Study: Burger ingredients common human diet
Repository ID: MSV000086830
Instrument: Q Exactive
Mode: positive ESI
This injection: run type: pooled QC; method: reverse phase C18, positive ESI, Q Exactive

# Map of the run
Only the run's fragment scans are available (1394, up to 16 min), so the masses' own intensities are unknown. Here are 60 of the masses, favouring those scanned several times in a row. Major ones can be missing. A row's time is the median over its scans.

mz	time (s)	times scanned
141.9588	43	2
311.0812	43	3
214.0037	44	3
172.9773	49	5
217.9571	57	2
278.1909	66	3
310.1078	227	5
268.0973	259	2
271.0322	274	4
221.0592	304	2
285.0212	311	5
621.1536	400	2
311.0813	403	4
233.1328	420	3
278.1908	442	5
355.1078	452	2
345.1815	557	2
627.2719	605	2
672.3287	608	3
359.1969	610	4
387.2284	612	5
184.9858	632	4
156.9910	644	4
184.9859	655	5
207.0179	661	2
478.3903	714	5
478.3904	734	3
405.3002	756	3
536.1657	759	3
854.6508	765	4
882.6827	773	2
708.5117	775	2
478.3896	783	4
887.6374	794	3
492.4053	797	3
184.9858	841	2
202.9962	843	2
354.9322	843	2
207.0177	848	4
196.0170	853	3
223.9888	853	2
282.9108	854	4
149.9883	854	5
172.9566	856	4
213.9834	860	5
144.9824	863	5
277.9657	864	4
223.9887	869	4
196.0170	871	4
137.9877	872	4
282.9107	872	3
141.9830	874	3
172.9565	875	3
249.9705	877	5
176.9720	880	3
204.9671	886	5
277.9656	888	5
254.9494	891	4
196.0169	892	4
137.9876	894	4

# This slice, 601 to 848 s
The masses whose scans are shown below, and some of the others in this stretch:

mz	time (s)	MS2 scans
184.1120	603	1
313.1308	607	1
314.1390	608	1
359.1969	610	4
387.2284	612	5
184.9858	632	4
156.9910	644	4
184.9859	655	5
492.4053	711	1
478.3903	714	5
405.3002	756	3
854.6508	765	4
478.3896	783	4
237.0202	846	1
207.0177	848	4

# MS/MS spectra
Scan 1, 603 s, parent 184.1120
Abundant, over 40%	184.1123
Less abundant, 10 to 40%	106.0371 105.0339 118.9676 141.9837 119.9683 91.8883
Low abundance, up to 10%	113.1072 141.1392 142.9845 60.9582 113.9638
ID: Tentative composition C13H14N+. May be an in-source fragment. Much of the strong signal is not assigned to this ion.

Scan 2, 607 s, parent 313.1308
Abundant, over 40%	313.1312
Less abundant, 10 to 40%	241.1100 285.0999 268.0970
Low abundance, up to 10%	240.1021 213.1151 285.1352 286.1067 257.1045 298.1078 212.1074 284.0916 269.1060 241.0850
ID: Neutral losses: CO to 285.1352, C2H4 to 285.0999.

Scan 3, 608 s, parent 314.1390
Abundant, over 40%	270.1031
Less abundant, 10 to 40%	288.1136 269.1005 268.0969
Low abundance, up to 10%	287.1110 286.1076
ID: Ion formula C18H20NO4+; adduct and structure open. Much of the strong signal is not assigned to this ion.

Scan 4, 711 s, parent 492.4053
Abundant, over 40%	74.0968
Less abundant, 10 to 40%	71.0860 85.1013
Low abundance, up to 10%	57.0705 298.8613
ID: Tentative composition C30H54NO4+. Estimated probability 0.84.
Fragment ions:
- 85.1013 C6H13+
- 74.0968 C4H12N+
- 71.0860 C5H11+
- 57.0705 C4H9+

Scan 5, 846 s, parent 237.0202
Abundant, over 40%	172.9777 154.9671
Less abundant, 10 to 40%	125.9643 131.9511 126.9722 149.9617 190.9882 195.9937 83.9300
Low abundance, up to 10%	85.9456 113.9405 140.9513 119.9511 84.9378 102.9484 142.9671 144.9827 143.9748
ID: Likely inorganic or metal-containing ion. Estimated probability 0.80.

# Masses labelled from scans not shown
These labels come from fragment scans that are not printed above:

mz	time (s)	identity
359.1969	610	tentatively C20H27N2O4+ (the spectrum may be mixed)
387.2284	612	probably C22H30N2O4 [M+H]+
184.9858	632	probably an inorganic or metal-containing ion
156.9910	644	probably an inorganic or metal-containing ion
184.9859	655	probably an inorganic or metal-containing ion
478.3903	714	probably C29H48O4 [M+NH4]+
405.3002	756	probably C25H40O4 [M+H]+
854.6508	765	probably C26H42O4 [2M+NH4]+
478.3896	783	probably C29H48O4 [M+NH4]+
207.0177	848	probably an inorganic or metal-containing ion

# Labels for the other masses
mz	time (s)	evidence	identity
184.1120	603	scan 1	tentatively C13H14N+ (the spectrum may be mixed)
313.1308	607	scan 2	not assigned
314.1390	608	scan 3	probably C18H20NO4+ (the spectrum may be mixed)
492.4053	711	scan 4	tentatively C30H54NO4+
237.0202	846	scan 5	probably an inorganic or metal-containing ion